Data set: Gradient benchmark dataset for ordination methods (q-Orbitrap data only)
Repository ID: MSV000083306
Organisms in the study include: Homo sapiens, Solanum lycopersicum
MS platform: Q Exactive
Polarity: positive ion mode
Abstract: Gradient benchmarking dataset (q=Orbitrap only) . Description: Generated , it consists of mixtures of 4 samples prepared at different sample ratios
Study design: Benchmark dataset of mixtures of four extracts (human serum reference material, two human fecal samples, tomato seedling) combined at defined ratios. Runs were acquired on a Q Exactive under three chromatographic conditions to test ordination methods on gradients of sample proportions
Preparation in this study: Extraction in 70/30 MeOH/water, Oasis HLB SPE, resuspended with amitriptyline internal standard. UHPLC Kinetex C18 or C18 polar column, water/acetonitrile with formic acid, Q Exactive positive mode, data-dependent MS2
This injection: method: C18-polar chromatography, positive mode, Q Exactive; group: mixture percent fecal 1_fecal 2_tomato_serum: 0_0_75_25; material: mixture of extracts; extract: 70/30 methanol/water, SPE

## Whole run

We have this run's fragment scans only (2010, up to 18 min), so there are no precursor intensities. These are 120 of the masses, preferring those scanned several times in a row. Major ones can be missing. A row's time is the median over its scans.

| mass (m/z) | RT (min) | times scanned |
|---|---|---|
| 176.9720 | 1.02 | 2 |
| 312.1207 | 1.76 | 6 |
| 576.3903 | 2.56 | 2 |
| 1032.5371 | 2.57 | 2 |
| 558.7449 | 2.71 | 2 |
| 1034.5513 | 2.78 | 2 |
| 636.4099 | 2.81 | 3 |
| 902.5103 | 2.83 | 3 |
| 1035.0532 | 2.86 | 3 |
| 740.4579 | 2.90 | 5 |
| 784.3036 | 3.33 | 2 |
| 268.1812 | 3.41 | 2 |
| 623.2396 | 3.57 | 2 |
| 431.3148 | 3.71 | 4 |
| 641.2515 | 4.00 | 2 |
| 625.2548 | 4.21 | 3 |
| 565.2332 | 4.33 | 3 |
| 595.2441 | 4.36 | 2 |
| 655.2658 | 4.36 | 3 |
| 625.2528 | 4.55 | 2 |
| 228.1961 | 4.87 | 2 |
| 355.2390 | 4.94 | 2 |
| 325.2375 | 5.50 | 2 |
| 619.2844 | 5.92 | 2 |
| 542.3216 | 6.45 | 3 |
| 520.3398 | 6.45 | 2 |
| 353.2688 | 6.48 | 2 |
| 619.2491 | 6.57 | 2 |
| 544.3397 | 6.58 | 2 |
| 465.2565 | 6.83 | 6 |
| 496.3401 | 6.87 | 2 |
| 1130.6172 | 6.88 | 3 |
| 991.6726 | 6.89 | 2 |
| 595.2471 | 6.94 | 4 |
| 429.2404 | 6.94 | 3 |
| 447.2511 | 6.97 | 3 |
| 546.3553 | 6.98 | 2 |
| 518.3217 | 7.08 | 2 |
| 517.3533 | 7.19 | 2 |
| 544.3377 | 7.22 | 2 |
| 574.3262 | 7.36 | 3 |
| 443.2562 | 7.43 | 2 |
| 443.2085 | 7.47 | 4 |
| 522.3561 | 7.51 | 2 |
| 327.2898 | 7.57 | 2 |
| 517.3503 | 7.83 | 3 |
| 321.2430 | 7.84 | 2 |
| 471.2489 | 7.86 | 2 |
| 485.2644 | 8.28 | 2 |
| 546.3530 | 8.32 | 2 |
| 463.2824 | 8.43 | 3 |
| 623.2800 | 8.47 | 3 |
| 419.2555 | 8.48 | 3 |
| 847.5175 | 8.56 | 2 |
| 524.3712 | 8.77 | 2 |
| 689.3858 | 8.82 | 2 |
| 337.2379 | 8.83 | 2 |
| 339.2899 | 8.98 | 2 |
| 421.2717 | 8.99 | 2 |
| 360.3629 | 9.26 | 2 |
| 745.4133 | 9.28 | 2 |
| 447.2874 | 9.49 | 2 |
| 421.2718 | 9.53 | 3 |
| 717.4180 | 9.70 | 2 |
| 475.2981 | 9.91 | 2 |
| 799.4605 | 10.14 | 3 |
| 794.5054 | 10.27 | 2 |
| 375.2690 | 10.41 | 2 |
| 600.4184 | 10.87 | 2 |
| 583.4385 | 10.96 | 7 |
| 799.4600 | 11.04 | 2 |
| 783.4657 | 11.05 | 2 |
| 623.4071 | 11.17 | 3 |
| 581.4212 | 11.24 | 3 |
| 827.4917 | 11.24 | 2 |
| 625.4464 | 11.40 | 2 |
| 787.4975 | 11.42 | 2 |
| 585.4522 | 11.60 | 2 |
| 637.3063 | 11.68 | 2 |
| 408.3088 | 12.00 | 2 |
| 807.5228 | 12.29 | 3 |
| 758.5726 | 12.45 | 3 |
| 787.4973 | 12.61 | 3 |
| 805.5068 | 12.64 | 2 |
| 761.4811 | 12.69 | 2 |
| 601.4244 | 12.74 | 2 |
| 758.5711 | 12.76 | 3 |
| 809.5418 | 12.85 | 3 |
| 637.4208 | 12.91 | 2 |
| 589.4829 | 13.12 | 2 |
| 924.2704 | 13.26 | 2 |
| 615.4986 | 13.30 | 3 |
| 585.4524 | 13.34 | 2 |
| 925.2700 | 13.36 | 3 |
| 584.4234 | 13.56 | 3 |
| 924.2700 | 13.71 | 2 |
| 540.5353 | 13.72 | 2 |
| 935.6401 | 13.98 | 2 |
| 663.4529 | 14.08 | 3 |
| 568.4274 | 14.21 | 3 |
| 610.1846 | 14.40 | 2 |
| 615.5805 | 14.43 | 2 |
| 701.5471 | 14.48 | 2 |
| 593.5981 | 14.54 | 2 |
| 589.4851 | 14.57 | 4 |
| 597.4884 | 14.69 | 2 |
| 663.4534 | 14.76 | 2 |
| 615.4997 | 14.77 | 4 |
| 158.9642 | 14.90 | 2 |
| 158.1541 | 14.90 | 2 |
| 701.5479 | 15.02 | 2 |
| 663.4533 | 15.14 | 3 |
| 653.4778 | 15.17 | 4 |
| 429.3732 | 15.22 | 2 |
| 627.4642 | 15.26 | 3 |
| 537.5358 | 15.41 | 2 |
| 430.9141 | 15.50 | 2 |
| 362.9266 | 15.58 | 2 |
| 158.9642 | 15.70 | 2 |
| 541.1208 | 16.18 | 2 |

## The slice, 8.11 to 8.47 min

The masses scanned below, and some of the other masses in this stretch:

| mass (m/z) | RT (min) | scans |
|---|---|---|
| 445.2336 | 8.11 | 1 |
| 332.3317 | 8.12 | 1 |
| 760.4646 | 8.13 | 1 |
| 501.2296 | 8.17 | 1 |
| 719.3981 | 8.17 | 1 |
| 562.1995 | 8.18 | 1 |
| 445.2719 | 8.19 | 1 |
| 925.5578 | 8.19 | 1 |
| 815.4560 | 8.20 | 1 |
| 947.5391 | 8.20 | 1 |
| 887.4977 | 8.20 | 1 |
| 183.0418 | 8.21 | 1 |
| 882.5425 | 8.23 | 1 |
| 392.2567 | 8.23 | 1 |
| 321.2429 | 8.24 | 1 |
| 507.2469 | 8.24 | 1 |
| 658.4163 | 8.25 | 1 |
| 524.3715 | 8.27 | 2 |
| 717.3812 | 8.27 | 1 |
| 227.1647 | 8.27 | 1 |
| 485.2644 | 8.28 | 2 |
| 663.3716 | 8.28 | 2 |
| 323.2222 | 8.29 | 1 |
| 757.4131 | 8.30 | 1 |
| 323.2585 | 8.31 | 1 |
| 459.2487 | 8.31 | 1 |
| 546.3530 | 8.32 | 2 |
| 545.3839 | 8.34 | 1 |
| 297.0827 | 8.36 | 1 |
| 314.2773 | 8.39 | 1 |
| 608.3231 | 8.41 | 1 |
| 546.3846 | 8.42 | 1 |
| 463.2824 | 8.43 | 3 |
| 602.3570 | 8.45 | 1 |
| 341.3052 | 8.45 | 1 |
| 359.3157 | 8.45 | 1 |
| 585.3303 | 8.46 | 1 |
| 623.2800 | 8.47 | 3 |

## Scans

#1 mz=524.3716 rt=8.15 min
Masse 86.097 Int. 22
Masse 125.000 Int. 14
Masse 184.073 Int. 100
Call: Level 3: LPC 18:0 | C26H54NO7P | [M+H]+.
Annotated peaks:
- 86.097 C5H12N+
- 125.000 C2H6O4P+
- 184.073 C5H15NO4P+

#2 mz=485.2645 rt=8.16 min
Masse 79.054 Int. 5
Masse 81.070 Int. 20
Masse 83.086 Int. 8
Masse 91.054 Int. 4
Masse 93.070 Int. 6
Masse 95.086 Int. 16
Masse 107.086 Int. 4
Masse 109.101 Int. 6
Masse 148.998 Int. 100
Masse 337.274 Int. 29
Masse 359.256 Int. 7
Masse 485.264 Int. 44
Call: [M+Na]+ of C23H43O7P; a weak lead is CCCCCC=CCC=CCCCCCCCC(=O)OCC(O)COP(=O)(O)OCC or something close to it. (p = 0.52). Class: Glycerophospholipids.
Annotated peaks:
- 79.054 C6H7+
- 81.070 C6H9+
- 83.086 C6H11+
- 91.054 C7H7+
- 93.070 C7H9+
- 95.086 C7H11+
- 107.086 C8H11+
- 109.101 C8H13+
- 148.998 C2H7NaO4P+
- 337.274 C21H37O3+
- 359.256 C21H36NaO3+
- 485.264 C23H43NaO7P+ (precursor)
Chance of each structure for C23H43O7P [M+Na]+:
- CCCCCC=CCC=CCCCCCCCC(=O)OCC(O)COP(=O)(O)OCC 21%
- CCCCCC=CCC=CCCCCCCCC(=O)OCC(O)COP(=O)(OC)OC (in silico) 8%
- not listed 71%

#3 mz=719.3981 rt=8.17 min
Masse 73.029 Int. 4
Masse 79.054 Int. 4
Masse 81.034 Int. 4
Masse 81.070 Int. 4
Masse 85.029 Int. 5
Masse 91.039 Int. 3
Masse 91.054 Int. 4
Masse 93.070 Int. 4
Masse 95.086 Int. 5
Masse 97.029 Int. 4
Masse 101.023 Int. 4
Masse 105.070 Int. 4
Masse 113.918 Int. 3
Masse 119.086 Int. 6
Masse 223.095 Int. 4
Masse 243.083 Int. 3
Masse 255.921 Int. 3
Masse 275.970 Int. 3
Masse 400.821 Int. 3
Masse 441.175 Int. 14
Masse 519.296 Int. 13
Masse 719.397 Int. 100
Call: Best ion formula, uncertain: C37H60NaO12+. (p = 0.57).
Annotated peaks:
- 73.029 C3H5O2+
- 79.054 C6H7+
- 81.034 C5H5O+
- 81.070 C6H9+
- 85.029 C4H5O2+
- 91.039 C3H7O3+
- 91.054 C7H7+
- 93.070 C7H9+
- 95.086 C7H11+
- 97.029 C5H5O2+
- 101.023 C4H5O3+
- 105.070 C8H9+
- 119.086 C9H11+
- 223.095 C10H16NaO4+
- 243.083 C9H16NaO6+
- 519.296 C29H43O8+
- 719.397 C37H60NaO12+ (precursor)

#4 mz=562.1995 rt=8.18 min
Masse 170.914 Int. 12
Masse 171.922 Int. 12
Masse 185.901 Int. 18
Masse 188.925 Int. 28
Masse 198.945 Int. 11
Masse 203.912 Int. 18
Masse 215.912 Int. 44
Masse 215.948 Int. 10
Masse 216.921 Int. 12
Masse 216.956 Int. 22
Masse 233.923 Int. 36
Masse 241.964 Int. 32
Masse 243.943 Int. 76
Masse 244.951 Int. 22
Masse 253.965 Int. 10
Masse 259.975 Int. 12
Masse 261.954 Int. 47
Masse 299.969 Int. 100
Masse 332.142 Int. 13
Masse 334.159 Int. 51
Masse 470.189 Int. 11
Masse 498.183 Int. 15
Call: Neutral losses: CH2O2 + H2O to 498.183. No formula scored well. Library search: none.

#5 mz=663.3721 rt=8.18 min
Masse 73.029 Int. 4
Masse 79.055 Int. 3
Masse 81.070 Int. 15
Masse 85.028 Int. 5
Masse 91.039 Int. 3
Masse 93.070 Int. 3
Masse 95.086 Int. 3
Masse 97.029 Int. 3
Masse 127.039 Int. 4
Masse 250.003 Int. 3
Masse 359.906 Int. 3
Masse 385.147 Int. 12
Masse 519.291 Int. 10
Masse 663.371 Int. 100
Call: Likely formula C34H56O11 ([M+Na]+, ion C34H56NaO11+). This ion alone may not settle the call. (p = 0.80).
Annotated peaks:
- 73.029 C3H5O2+
- 79.055 C6H7+
- 81.070 C6H9+
- 85.028 C4H5O2+
- 91.039 C3H7O3+
- 93.070 C7H9+
- 95.086 C7H11+
- 97.029 C5H5O2+
- 127.039 C6H7O3+
- 385.147 C16H26NaO9+
- 663.371 C34H56NaO11+ (precursor)

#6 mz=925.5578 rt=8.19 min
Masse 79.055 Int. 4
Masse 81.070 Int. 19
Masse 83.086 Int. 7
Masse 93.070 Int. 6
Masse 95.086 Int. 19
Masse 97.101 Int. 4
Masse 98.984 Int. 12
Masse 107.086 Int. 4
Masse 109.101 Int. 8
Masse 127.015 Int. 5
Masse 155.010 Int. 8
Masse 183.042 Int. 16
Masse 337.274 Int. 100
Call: [2M+H]+ of C23H43O7P; a weak lead is CCCCCC=CCC=CCCCCCCCC(=O)OCC(O)COP(=O)(O)OCC or something close to it. This ion alone may not settle the call. (p = 0.52).
Annotated peaks:
- 79.055 C6H7+
- 81.070 C6H9+
- 83.086 C6H11+
- 93.070 C7H9+
- 95.086 C7H11+
- 97.101 C7H13+
- 98.984 H4O4P+
- 107.086 C8H11+
- 109.101 C8H13+
- 127.015 C2H8O4P+
- 155.010 C3H8O5P+
- 183.042 C5H12O5P+
- 337.274 C21H37O3+

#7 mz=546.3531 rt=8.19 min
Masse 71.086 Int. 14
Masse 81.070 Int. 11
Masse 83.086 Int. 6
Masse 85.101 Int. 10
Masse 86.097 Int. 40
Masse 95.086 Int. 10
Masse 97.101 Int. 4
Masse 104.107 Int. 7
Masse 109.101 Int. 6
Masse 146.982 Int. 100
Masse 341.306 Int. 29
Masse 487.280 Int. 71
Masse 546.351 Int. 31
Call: Elutes with scan 1, and together they fit one molecule, C26H54NO7P, as [M+H]+ there and [M+Na]+ here. The ion is then C26H54NNaO7P+.
Annotated peaks:
- 71.086 C5H11+
- 81.070 C6H9+
- 83.086 C6H11+
- 85.101 C6H13+
- 86.097 C5H12N+
- 95.086 C7H11+
- 97.101 C7H13+
- 104.107 C5H14NO+
- 109.101 C8H13+
- 146.982 C2H5NaO4P+
- 341.306 C21H41O3+
- 487.280 C23H45NaO7P+
- 546.351 C26H54NNaO7P+ (precursor)

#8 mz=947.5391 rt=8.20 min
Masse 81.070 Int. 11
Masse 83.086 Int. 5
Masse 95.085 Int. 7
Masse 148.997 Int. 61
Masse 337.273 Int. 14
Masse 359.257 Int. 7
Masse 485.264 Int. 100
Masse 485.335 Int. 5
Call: Comes out with scan 2, and together they fit one molecule, C23H43O7P, as [M+Na]+ there and [2M+Na]+ here. That would make the ion C46H86NaO14P2+.
Annotated peaks:
- 81.070 C6H9+
- 83.086 C6H11+
- 95.085 C7H11+
- 148.997 C2H7NaO4P+
- 337.273 C21H37O3+
- 359.257 C23H35O3+
- 485.264 C23H43NaO7P+

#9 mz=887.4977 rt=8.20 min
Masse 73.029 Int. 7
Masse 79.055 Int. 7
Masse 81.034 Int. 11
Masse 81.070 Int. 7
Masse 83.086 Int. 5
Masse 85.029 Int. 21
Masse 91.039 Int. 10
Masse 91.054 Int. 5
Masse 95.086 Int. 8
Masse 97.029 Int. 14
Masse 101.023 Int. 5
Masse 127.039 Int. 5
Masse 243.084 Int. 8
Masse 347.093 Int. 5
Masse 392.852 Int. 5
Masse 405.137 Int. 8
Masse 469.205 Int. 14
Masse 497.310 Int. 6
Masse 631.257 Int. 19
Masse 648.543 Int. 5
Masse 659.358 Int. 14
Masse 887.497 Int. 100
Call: Likely formula C43H76O17 ([M+Na]+, ion C43H76NaO17+). (p = 0.73).
Annotated peaks:
- 73.029 C3H5O2+
- 79.055 C6H7+
- 81.034 C5H5O+
- 81.070 C6H9+
- 83.086 C6H11+
- 85.029 C4H5O2+
- 91.039 C3H7O3+
- 91.054 C7H7+
- 95.086 C7H11+
- 97.029 C5H5O2+
- 101.023 C4H5O3+
- 127.039 C6H7O3+
- 243.084 C9H16NaO6+
- 405.137 C15H26NaO11+
- 631.257 C27H44NaO15+
- 887.497 C43H76NaO17+ (precursor)

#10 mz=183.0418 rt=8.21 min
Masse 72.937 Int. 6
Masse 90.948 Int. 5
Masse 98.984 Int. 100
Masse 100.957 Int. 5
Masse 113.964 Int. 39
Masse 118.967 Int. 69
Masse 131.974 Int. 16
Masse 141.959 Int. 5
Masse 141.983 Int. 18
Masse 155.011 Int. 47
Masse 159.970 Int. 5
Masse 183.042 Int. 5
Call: Likely formula C5H11O5P ([M+H]+, ion C5H12O5P+). (p = 0.84).
Annotated peaks:
- 98.984 H4O4P+
- 155.011 C3H8O5P+
- 183.042 C5H12O5P+ (precursor)
Chance of each structure for C5H11O5P [M+H]+:
- ethyl oxiran-2-ylmethyl hydrogen phosphate, CCOP(=O)(O)OCC1CO1 19%
- CCOP1(=O)OCC(CO)O1 (in silico) 9%
- CCOP1(=O)OCC(O)CO1 (in silico) 3%
- not listed 69%

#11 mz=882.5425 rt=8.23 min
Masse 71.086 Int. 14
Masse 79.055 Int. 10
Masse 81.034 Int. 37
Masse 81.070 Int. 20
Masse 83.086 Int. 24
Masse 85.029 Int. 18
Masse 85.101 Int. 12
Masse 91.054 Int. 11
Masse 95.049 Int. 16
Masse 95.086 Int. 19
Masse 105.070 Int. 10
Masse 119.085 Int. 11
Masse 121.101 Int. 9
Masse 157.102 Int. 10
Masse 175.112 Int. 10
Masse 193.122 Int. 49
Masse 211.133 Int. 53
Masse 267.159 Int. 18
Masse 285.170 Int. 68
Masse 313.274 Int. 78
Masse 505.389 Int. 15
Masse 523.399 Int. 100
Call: Appears at about the same time as scan 9, and the two masses fit one molecule, C43H76O17, as [M+Na]+ there and [M+NH4]+ here. So this ion is probably C43H80NO17+.
Annotated peaks:
- 71.086 C5H11+
- 79.055 C6H7+
- 81.034 C5H5O+
- 81.070 C6H9+
- 83.086 C6H11+
- 85.029 C4H5O2+
- 85.101 C6H13+
- 91.054 C7H7+
- 95.049 C6H7O+
- 95.086 C7H11+
- 105.070 C8H9+
- 119.085 C9H11+
- 157.102 C12H13+
- 175.112 C12H15O+
- 193.122 C12H17O2+
- 211.133 C12H19O3+
- 267.159 C15H23O4+
- 285.170 C15H25O5+
- 313.274 C19H37O3+
- 505.389 C31H53O5+
- 523.399 C31H55O6+

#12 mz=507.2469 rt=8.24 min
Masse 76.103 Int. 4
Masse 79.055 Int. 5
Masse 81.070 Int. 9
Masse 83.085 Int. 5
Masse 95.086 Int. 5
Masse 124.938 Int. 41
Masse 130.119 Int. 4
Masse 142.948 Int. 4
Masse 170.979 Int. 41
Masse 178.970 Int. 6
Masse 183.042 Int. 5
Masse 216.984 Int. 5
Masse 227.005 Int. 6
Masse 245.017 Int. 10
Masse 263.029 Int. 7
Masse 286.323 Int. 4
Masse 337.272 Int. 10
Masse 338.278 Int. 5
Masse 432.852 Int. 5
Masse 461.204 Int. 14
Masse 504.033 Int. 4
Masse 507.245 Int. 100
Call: Appears at about the same time as scan 2, and the two masses fit one molecule, C23H43O7P, as [M+Na]+ there and [M+2Na-H]+ here. Going by this scan only: Neutral losses: C2H6O to 461.204. Low-mass fragments fit 95.086 C7H11+, 83.085 C6H11+, 81.070 C6H9+, 79.055 C6H7+. No formula scored well. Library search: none.

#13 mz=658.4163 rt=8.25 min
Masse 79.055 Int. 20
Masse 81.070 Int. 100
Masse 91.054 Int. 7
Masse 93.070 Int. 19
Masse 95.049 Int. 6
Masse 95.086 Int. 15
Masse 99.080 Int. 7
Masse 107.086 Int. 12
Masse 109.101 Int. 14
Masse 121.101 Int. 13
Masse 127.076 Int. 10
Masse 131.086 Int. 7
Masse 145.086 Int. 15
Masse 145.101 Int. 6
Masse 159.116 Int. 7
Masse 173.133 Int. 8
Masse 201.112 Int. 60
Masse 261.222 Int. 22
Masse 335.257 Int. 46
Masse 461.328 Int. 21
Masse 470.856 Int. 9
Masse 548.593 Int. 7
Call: Elutes with scan 5, and the two masses fit one molecule, C34H56O11, as [M+Na]+ there and [M+NH4]+ here. The ion is then C34H60NO11+.
Annotated peaks:
- 79.055 C6H7+
- 81.070 C6H9+
- 91.054 C7H7+
- 93.070 C7H9+
- 95.049 C6H7O+
- 95.086 C7H11+
- 99.080 C6H11O+
- 107.086 C8H11+
- 109.101 C8H13+
- 127.076 C7H11O2+
- 131.086 C10H11+
- 145.086 C7H13O3+
- 145.101 C11H13+
- 159.116 C12H15+
- 173.133 C13H17+
- 201.112 C10H17O4+
- 261.222 C18H29O+
- 461.328 C28H45O5+

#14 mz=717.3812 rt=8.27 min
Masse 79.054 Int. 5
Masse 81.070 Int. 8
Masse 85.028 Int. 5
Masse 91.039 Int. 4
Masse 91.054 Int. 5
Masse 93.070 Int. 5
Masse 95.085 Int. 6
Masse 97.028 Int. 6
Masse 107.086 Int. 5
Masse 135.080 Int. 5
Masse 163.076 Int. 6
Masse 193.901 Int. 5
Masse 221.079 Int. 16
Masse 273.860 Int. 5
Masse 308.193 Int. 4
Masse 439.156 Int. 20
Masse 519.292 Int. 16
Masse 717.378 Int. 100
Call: Low-mass fragments fit 135.080 C9H11O+, 107.086 C8H11+, 97.028 C5H5O2+, 95.085 C7H11+, 93.070 C7H9+, 91.054 C7H7+, 91.039 C3H7O3+, 85.028 C4H5O2+, 81.070 C6H9+, 79.054 C6H7+. Commonly read as 91.054 (benzyl or tropylium), though other structures fit. No formula scored well. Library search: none.

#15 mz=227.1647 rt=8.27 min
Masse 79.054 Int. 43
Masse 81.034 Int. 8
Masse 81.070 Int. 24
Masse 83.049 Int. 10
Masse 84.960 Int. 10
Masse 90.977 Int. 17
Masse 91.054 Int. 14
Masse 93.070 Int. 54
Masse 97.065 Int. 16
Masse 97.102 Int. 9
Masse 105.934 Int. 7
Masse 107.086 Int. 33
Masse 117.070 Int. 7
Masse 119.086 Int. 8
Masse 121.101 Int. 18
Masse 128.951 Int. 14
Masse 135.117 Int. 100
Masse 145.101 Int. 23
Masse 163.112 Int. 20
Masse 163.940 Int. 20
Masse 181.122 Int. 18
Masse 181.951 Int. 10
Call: Tentatively the lipid FA 11:2;O ethyl ester (C13H22O3, [M+H]+). (p = 0.54).
Annotated peaks:
- 79.054 C6H7+
- 81.034 C5H5O+
- 81.070 C6H9+
- 83.049 C5H7O+
- 91.054 C7H7+
- 93.070 C7H9+
- 97.065 C6H9O+
- 97.102 C7H13+
- 107.086 C8H11+
- 117.070 C9H9+
- 119.086 C9H11+
- 135.117 C10H15+
- 145.101 C11H13+
- 163.112 C11H15O+
- 181.122 C11H17O2+

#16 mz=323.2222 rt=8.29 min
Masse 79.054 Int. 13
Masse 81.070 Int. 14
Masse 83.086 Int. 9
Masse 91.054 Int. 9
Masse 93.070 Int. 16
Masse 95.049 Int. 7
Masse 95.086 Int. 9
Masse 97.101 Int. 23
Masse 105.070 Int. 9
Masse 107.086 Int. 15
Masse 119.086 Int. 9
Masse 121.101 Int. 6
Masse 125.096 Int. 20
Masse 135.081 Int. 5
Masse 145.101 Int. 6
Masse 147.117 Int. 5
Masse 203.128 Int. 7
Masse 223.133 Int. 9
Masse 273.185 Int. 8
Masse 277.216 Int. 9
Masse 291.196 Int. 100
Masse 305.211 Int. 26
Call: Tentatively the lipid FA 18:4;O2 methyl ester (C19H30O4, [M+H]+). (p = 0.70).
Annotated peaks:
- 79.054 C6H7+
- 81.070 C6H9+
- 83.086 C6H11+
- 91.054 C7H7+
- 93.070 C7H9+
- 95.049 C6H7O+
- 95.086 C7H11+
- 97.101 C7H13+
- 105.070 C8H9+
- 107.086 C8H11+
- 119.086 C9H11+
- 125.096 C8H13O+
- 135.081 C9H11O+
- 145.101 C11H13+
- 147.117 C11H15+
- 203.128 C10H19O4+
- 223.133 C13H19O3+
- 273.185 C18H25O2+
- 277.216 C18H29O2+
- 291.196 C18H27O3+
- 305.211 C19H29O3+

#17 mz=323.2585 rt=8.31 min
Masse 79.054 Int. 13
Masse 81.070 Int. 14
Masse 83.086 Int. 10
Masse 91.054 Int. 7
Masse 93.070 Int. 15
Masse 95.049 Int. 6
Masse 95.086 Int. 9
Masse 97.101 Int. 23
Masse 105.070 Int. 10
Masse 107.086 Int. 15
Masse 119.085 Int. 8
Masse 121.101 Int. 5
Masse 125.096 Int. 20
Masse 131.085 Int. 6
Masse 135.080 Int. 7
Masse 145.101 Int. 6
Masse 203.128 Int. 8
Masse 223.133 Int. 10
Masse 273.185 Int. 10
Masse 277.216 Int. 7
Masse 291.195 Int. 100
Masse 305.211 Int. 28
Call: Best ion formula, uncertain: C20H35O3+. Much of the strong signal is not assigned to this ion.

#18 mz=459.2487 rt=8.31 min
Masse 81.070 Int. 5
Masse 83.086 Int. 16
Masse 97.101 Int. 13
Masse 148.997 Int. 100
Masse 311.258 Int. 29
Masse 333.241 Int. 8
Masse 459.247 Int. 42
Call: Likely formula C21H41O7P ([M+Na]+, ion C21H41NaO7P+). (p = 0.90).
Annotated peaks:
- 81.070 C6H9+
- 83.086 C6H11+
- 97.101 C7H13+
- 148.997 C2H7NaO4P+
- 311.258 C19H35O3+
- 333.241 C19H34NaO3+
- 459.247 C21H41NaO7P+ (precursor)
Chance of each structure for C21H41O7P [M+Na]+:
- CCCCCCC=CCCCCCCCC(=O)OCC(O)COP(=O)(O)OCC (in silico) 19%
- not listed 81%

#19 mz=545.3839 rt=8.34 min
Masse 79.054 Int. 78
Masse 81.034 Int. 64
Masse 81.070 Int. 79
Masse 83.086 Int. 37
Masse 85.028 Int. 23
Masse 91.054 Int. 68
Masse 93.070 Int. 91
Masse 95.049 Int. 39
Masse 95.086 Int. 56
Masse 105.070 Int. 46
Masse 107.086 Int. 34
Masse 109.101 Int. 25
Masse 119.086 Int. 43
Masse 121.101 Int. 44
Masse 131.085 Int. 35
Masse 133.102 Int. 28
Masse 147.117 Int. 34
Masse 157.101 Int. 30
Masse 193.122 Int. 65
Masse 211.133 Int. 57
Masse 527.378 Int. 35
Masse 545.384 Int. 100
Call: Best ion formula, uncertain: C33H53O6+.
Annotated peaks:
- 79.054 C6H7+
- 81.034 C5H5O+
- 81.070 C6H9+
- 83.086 C6H11+
- 85.028 C4H5O2+
- 91.054 C7H7+
- 93.070 C7H9+
- 95.049 C6H7O+
- 95.086 C7H11+
- 105.070 C8H9+
- 107.086 C8H11+
- 109.101 C8H13+
- 119.086 C9H11+
- 131.085 C10H11+
- 133.102 C10H13+
- 147.117 C11H15+
- 157.101 C12H13+
- 193.122 C12H17O2+
- 211.133 C12H19O3+
- 545.384 C33H53O6+ (precursor)

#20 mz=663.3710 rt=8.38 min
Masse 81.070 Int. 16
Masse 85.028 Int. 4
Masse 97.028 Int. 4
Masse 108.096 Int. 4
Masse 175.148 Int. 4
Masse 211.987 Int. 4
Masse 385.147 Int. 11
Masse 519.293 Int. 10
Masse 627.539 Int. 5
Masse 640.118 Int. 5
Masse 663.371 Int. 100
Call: Low-mass fragments fit 97.028 C5H5O2+, 85.028 C4H5O2+, 81.070 C6H9+. No formula scored well. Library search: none.

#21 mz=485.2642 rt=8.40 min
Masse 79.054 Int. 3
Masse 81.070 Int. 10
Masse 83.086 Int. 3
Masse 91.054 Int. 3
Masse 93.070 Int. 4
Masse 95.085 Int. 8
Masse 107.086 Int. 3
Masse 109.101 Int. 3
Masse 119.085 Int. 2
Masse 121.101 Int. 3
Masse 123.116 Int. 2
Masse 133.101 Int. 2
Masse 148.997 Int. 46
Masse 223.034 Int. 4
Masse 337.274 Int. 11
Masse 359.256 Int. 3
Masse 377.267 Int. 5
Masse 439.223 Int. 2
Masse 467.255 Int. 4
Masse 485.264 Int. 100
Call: [M+Na]+ of C23H43O7P; a weak lead is CCCCCC=CCC=CCCCCCCCC(=O)OCC(O)COP(=O)(O)OCC or something close to it. (p = 0.52).
Annotated peaks:
- 79.054 C6H7+
- 81.070 C6H9+
- 83.086 C6H11+
- 91.054 C7H7+
- 93.070 C7H9+
- 95.085 C7H11+
- 107.086 C8H11+
- 109.101 C8H13+
- 119.085 C9H11+
- 123.116 C9H15+
- 133.101 C10H13+
- 148.997 C2H7NaO4P+
- 223.034 C5H13NaO6P+
- 337.274 C21H37O3+
- 359.256 C21H36NaO3+
- 377.267 C21H38NaO4+
- 439.223 C21H37NaO6P+
- 485.264 C23H43NaO7P+ (precursor)
Chance of each structure for C23H43O7P [M+Na]+:
- CCCCCC=CCC=CCCCCCCCC(=O)OCC(O)COP(=O)(O)OCC 21%
- CCCCCC=CCC=CCCCCCCCC(=O)OCC(O)COP(=O)(OC)OC (in silico) 8%
- not listed 71%

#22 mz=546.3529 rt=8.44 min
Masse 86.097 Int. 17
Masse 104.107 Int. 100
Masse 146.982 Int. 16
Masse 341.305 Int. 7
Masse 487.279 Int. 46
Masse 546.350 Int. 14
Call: This mass peaks at the same time as that of scan 1, and together they fit one molecule, C26H54NO7P, as [M+H]+ there and [M+Na]+ here. Lipid LPC 18:0 (C26H54NO7P, [M+Na]+), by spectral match.
Annotated peaks:
- 86.097 C5H12N+
- 104.107 C5H14NO+
- 146.982 C2H5NaO4P+
- 341.305 C21H41O3+
- 487.279 C23H45NaO7P+
- 546.350 C26H54NNaO7P+ (precursor)

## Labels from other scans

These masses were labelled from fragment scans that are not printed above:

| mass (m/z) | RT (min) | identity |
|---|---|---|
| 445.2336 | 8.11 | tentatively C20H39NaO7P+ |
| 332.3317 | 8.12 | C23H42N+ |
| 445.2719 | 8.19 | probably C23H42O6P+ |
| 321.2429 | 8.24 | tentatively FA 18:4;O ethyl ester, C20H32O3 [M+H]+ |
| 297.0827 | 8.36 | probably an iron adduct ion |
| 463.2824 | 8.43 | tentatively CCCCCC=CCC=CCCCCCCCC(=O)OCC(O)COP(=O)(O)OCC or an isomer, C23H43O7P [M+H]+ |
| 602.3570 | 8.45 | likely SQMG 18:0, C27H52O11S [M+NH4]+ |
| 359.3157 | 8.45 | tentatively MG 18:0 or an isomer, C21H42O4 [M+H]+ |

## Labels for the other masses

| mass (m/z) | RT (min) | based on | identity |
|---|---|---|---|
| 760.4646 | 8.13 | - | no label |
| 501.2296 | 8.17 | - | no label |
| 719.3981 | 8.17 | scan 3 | tentatively C37H60NaO12+ |
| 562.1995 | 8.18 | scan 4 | no label |
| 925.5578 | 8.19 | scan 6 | tentatively CCCCCC=CCC=CCCCCCCCC(=O)OCC(O)COP(=O)(O)OCC or an isomer, C23H43O7P [2M+H]+ |
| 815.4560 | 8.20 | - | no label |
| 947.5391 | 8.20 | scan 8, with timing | probably [2M+Na]+ of the molecule that gives 485.2644 (tentatively CCCCCC=CCC=CCCCCCCCC(=O)OCC(O)COP(=O)(O)OCC or an isomer) |
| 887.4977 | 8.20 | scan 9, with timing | probably [M+Na]+ of the molecule that gives 882.5425 (C43H76O17) |
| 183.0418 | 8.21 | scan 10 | probably C5H11O5P [M+H]+ |
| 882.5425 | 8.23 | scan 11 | probably C43H76O17 [M+NH4]+ |
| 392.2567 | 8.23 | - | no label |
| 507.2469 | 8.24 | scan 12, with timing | probably [M+2Na-H]+ of the molecule that gives 485.2644 (tentatively CCCCCC=CCC=CCCCCCCCC(=O)OCC(O)COP(=O)(O)OCC or an isomer) |
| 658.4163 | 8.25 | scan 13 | probably C34H56O11 [M+NH4]+ |
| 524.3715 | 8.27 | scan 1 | LPC 18:0, C26H54NO7P [M+H]+ |
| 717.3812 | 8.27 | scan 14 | no label |
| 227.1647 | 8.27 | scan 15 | tentatively FA 11:2;O ethyl ester, C13H22O3 [M+H]+ |
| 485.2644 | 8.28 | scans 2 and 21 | tentatively CCCCCC=CCC=CCCCCCCCC(=O)OCC(O)COP(=O)(O)OCC or an isomer, C23H43O7P [M+Na]+ |
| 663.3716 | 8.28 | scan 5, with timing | probably [M+Na]+ of the molecule that gives 658.4163 (C34H56O11) |
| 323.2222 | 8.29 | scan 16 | tentatively FA 18:4;O2 methyl ester, C19H30O4 [M+H]+ |
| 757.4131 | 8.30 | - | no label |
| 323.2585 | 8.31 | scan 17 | tentatively C20H35O3+ (the spectrum may be mixed) |
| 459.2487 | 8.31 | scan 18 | probably C21H41O7P [M+Na]+ |
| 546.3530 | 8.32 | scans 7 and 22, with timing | probably [M+Na]+ of the molecule that gives 524.3715 (LPC 18:0) |
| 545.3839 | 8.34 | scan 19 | tentatively C33H53O6+ |
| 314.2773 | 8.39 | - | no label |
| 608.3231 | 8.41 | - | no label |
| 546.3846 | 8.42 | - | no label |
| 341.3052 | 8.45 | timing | probably [M+H-H2O]+ of the molecule that gives 359.3157 (tentatively MG 18:0 or an isomer) |
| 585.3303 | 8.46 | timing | probably [M+H]+ of the molecule that gives 602.3570 (likely SQMG 18:0) |
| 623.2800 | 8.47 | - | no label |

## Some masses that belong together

- At 8.23 min, 2 masses probably come from one molecule, C43H76O17: 882.5425 [M+NH4]+ and 887.4977 [M+Na]+.
- At 8.25 min, 2 masses probably come from one molecule, C34H56O11: 658.4163 [M+NH4]+ and 663.3716 [M+Na]+.
- At 8.27 min, 2 masses probably come from one molecule, LPC 18:0 (C26H54NO7P): 524.3715 [M+H]+ and 546.3530 [M+Na]+.
- At 8.28 min, 3 masses probably come from one molecule, tentatively CCCCCC=CCC=CCCCCCCCC(=O)OCC(O)COP(=O)(O)OCC or an isomer (C23H43O7P): 485.2644 [M+Na]+, 507.2469 [M+2Na-H]+ and 947.5391 [2M+Na]+.
- At 8.45 min, 2 masses probably come from one molecule, likely SQMG 18:0 (C27H52O11S): 602.3570 [M+NH4]+ and 585.3303 [M+H]+.
- At 8.45 min, 2 masses probably come from one molecule, tentatively MG 18:0 or an isomer (C21H42O4): 359.3157 [M+H]+ and 341.3052 [M+H-H2O]+.